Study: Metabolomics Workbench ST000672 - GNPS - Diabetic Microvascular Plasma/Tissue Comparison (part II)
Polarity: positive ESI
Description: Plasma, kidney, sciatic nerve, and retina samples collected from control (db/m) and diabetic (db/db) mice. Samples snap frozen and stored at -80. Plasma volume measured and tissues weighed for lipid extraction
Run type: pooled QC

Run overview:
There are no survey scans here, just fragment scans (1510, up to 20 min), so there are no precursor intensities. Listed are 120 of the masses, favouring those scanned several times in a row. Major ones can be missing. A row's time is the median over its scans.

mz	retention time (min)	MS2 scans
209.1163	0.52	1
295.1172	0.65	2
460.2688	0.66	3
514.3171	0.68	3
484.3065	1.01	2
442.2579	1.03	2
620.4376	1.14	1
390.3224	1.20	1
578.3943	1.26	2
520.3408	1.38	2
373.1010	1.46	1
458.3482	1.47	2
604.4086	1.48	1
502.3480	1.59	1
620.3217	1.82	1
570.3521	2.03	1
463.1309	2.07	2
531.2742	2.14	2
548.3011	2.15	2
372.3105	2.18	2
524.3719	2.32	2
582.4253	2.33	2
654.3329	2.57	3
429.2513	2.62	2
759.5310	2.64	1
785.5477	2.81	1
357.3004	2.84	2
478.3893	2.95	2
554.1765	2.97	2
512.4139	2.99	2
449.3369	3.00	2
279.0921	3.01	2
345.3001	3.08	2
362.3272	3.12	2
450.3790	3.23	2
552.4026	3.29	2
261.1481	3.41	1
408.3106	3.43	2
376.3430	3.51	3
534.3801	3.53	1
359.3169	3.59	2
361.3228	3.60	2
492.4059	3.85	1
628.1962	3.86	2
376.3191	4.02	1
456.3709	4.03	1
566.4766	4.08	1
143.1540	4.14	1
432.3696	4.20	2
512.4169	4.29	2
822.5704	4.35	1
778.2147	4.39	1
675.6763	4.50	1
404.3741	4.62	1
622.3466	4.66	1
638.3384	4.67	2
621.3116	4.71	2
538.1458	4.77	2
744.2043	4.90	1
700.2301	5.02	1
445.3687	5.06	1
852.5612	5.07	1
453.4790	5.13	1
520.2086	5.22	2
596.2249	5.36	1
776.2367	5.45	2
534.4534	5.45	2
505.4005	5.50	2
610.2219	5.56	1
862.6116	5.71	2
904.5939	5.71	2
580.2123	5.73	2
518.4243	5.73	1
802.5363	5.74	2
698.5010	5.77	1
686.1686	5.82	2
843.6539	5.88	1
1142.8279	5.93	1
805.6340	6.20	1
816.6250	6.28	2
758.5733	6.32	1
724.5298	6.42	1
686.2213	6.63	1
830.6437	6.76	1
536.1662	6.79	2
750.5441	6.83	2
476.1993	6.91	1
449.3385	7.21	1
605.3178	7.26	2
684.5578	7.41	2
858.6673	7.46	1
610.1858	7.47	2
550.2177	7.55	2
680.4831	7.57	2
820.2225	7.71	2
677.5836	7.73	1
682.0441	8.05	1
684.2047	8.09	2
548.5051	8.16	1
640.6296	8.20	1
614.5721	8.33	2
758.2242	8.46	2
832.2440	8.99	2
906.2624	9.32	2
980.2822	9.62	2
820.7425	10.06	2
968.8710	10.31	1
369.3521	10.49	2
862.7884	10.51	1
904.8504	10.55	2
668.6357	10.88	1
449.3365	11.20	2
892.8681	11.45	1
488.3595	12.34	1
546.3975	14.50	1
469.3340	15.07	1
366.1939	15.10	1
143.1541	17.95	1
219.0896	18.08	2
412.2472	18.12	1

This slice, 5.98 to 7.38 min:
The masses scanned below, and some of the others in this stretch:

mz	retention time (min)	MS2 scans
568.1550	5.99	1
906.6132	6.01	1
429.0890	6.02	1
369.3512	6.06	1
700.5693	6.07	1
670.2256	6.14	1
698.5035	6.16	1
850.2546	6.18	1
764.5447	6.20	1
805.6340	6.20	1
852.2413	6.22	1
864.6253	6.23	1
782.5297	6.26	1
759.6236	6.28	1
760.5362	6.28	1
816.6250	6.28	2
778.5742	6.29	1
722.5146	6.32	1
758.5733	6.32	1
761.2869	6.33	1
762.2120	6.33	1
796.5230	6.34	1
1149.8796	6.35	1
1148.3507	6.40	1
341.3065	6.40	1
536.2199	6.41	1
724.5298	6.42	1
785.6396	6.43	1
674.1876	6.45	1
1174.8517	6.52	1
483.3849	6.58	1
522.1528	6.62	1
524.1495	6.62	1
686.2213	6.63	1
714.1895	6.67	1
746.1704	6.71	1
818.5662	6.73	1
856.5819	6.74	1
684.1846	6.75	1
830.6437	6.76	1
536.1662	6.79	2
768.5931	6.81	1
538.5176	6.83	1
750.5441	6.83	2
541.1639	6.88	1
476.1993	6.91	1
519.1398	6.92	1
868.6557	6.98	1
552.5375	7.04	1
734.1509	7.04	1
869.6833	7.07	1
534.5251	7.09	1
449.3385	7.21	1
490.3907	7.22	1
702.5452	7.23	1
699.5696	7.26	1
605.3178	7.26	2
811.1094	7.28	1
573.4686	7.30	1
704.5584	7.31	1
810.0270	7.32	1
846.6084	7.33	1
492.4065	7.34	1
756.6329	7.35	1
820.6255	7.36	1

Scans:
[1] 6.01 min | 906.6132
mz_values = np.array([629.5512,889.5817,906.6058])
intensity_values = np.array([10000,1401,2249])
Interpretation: A weak lead: PI 38:3, C47H85O13P, [M+NH4]+.
Peaks:
- 906.6058 precursor
- 889.5817 C47H86O13P+ (loss of NH3)
- 629.5512 C41H73O4+

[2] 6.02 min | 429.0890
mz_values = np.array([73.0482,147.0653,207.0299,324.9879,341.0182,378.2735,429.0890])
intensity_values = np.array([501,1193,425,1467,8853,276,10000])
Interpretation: Reads as siloxane background ion.

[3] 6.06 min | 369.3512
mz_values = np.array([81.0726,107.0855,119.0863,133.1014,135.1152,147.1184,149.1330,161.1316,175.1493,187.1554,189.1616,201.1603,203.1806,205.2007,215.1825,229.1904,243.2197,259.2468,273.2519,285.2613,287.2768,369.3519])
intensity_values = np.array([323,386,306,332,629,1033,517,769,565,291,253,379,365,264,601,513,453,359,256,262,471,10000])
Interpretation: The ion is C27H45+.

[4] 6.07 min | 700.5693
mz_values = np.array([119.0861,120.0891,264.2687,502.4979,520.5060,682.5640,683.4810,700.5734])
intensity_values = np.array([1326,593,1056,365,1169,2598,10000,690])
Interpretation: Tentative composition C40H78NO8+. This scan alone may not settle the call.

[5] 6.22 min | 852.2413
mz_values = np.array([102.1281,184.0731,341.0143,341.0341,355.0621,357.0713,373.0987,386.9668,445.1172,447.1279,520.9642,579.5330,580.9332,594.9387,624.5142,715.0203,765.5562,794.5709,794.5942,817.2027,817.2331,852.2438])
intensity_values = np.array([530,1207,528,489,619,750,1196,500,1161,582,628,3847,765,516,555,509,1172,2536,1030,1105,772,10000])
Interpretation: Losses from the precursor: H2O + NH3 to 817.2027. Small ions: 102.1281 C6H16N+.

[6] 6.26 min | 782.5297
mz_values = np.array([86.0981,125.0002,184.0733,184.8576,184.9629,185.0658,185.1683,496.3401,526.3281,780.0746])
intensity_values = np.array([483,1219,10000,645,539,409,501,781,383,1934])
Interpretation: Tentative composition C43H77NO9P+.
Peaks:
- 496.3401 C24H51NO7P+
- 184.0733 C5H15NO4P+
- 125.0002 C2H6O4P+

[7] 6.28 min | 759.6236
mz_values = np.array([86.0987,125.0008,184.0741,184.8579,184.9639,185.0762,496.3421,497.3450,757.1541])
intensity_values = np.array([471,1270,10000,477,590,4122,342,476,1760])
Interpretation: A weak lead: SM 37:3;O2, C42H81N2O6P, [M+NH4]+. What was isolated is the M+1 isotope of that ion.

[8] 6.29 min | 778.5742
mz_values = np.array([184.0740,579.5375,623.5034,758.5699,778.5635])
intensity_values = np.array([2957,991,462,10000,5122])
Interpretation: Tentative composition C45H81NO7P+. This scan alone may not settle the call. Much of the strong signal is not assigned to this ion.

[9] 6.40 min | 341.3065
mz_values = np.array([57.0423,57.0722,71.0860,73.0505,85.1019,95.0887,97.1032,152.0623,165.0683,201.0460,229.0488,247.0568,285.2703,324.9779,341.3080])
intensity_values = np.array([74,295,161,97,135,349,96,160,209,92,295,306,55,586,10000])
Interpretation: The ion is C21H41O3+. This scan alone may not settle the call.

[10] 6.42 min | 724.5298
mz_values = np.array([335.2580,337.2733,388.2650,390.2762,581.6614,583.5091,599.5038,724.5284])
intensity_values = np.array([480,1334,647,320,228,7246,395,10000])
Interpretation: Tentative composition C41H75NO7P+. Likely class: Glycerophospholipids. This scan alone may not settle the call.
Peaks:
- 724.5284 precursor
- 599.5038 C39H67O4+ (loss of C2H8NO3P)
- 583.5091 C39H67O3+ (loss of C2H8NO4P)
- 390.2762 C20H41NO4P+
- 337.2733 C21H37O3+
- 335.2580 C21H35O3+

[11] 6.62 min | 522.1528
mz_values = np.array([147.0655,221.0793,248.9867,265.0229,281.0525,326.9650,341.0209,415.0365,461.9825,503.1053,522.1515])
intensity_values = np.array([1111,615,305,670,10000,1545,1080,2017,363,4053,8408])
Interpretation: Reads as siloxane background ion.

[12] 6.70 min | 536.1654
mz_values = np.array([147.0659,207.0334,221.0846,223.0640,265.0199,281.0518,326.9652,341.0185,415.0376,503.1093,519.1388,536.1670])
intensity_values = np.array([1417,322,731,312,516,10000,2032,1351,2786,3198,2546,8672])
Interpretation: Reads as siloxane background ion.

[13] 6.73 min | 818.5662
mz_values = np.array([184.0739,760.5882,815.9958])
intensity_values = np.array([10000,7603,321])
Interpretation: Tentative composition C47H81NO8P+. This scan alone may not settle the call.
Peaks:
- 184.0739 C5H15NO4P+

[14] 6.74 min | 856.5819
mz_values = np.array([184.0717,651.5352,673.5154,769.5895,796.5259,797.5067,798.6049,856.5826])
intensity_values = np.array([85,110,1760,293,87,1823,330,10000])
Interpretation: The ion is C48H84NNaO8P+.

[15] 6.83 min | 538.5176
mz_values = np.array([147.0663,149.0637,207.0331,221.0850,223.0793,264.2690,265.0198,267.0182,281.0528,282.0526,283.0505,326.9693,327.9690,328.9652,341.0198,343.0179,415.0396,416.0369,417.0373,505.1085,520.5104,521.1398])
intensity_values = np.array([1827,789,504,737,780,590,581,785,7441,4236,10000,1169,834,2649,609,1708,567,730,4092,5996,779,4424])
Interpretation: The ion is C34H68NO3+. Much of the strong signal is not assigned to this ion.

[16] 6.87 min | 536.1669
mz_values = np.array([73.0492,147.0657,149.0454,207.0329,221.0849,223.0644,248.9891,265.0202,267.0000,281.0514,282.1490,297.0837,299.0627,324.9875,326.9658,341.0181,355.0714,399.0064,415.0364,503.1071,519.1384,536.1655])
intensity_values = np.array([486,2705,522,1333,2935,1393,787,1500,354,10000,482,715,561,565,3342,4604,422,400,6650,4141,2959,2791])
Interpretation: Reads as siloxane background ion.

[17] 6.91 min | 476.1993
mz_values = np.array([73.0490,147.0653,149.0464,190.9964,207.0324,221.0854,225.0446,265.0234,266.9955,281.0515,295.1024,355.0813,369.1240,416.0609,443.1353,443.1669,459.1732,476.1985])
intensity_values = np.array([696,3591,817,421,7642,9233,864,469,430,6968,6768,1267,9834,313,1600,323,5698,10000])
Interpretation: Reads as siloxane background ion.

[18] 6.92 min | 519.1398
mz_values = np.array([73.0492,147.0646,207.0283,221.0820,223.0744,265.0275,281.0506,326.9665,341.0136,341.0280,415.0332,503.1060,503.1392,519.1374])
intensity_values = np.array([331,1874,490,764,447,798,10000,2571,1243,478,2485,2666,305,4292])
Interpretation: Reads as siloxane background ion.

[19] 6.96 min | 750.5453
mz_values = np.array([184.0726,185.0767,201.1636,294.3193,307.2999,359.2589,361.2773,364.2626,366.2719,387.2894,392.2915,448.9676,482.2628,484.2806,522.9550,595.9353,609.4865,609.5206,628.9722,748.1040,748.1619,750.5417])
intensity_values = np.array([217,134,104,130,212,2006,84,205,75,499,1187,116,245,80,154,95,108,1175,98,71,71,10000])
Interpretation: The ion is C43H77NO7P+. Likely class: Glycerophospholipids.
Peaks:
- 750.5417 precursor
- 392.2915 C24H40O4+•
- 387.2894 C25H39O3+
- 364.2626 C18H39NO4P+
- 361.2773 C23H37O3+
- 359.2589 C23H35O3+
- 307.2999 C21H39O+
- 201.1636 C15H21+

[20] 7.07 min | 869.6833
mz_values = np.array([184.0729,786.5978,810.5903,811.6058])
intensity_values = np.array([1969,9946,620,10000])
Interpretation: Tentative composition C49H94N2O8P+.
Peaks:
- 786.5978 C48H83O6P+•

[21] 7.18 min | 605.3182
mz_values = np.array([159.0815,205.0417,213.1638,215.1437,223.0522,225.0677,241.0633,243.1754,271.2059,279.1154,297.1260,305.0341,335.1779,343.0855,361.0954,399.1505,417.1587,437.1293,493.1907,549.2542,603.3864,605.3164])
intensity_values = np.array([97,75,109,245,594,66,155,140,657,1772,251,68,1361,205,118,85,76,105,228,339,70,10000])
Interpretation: Tentative: Bis (2,4-di-tert-butylphenyl) pentaerythritol diphosphite (C33H50O6P2, [M+H]+), CC(C)(C)c1ccc(OP2OCC3(CO2)COP(Oc2ccc(C(C)(C)C)cc2C(C)(C)C)OC3)c(C(C)(C)C)c1, or a close isomer.
Peaks:
- 605.3164 precursor
- 271.2059 C19H27O+
- 243.1754 C17H23O+
- 223.0522 C11H12O3P+
- 215.1437 C15H19O+
- 213.1638 C16H21+
- 159.0815 C11H11O+

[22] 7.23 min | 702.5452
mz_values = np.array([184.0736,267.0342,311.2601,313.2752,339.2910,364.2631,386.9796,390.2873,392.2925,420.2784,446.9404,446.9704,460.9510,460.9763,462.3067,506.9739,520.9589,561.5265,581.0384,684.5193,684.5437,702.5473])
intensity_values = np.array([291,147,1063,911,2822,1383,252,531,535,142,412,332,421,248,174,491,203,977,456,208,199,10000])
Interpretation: The ion is C39H77NO7P+. Likely class: Glycerophospholipids. This scan alone may not settle the call.
Peaks:
- 702.5473 precursor
- 561.5265 C37H69O3+ (loss of C2H8NO4P)
- 392.2925 C20H43NO4P+
- 339.2910 C21H39O3+
- 313.2752 C19H37O3+
- 311.2601 C19H35O3+
- 184.0736 C5H15NO4P+

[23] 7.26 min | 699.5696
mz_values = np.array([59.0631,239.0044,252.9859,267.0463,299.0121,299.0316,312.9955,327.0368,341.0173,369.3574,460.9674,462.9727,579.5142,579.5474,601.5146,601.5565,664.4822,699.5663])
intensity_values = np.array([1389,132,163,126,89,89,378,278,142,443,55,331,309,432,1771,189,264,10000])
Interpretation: The ion is C43H75N2O5+. Another ion of the same compound would help confirm this.

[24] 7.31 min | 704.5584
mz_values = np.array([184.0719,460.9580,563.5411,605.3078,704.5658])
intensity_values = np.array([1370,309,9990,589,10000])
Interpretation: The ion is C39H79NO7P+. Likely class: Glycerophospholipids. This scan alone may not settle the call.
Peaks:
- 704.5658 precursor
- 563.5411 C37H71O3+ (loss of C2H8NO4P)

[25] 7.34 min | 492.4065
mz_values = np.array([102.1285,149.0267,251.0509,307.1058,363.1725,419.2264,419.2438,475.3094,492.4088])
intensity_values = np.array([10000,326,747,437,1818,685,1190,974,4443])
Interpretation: Tentative composition C30H54NO4+. The call may need more than this one scan.

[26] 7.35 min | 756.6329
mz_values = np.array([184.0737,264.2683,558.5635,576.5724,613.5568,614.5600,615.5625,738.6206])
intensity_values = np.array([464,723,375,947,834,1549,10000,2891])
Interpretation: The ion is C44H86NO8+. Likely class: Sphingolipids.
Peaks:
- 615.5625 C37H75O6+ (loss of C7H11NO2)
- 613.5568 C41H73O3+
- 576.5724 C38H74NO2+ (loss of C6H12O6)
- 264.2683 C18H34N+

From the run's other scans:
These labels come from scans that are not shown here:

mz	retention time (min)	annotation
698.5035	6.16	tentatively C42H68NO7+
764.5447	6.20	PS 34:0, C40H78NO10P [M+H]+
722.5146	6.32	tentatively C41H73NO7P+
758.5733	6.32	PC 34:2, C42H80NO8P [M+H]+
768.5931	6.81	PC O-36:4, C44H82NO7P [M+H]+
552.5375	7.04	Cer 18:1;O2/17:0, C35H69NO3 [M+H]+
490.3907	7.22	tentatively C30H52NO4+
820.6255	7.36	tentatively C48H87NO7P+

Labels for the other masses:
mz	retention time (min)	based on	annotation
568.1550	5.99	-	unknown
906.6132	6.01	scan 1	tentatively PI 38:3, C47H85O13P [M+NH4]+
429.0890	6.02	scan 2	probably a siloxane background ion
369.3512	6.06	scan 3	probably C27H45+
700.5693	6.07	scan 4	tentatively C40H78NO8+
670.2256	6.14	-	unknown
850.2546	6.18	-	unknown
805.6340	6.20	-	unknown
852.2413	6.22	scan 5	unknown
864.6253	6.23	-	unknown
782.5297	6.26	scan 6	tentatively C43H77NO9P+
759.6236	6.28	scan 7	perhaps an isotope peak of C42H85N3O6P+
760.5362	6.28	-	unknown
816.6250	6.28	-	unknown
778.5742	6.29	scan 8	tentatively C45H81NO7P+ (the spectrum may be mixed)
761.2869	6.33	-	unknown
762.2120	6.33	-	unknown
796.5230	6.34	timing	probably [M+K]+ of the molecule that gives 758.5733 (PC 34:2)
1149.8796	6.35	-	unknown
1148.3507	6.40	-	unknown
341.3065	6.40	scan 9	probably C21H41O3+
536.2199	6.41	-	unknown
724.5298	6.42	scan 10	tentatively C41H75NO7P+
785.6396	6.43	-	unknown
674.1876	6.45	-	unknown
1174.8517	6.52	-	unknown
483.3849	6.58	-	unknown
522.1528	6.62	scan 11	probably a siloxane background ion
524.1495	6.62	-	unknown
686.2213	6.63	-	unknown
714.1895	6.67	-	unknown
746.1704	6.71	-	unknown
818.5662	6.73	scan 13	tentatively C47H81NO8P+
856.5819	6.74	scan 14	probably C48H84NNaO8P+
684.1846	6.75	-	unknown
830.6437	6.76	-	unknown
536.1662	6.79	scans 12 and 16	probably a siloxane background ion
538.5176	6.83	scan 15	probably C34H68NO3+ (the spectrum may be mixed)
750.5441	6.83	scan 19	C43H77NO7P+
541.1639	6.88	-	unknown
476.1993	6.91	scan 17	probably a siloxane background ion
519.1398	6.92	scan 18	probably a siloxane background ion
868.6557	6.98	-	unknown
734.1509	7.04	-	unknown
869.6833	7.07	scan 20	tentatively C49H94N2O8P+
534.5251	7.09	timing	probably [M+H-H2O]+ of the molecule that gives 552.5375 (Cer 18:1;O2/17:0)
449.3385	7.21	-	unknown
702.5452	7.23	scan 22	probably C39H77NO7P+
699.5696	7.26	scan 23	probably C43H75N2O5+
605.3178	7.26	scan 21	tentatively Bis (2,4-di-tert-butylphenyl) pentaerythritol diphosphite or an isomer, C33H50O6P2 [M+H]+, usually a lab contaminant
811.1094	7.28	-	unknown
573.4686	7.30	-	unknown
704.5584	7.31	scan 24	probably C39H79NO7P+
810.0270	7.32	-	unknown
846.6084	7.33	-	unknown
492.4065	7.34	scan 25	tentatively C30H54NO4+
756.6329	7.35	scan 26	C44H86NO8+

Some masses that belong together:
- At 6.32 min, 2 masses probably come from one molecule, PC 34:2 (C42H80NO8P): 758.5733 [M+H]+ and 796.5230 [M+K]+.
- At 7.04 min, 2 masses probably come from one molecule, Cer 18:1;O2/17:0 (C35H69NO3): 552.5375 [M+H]+ and 534.5251 [M+H-H2O]+.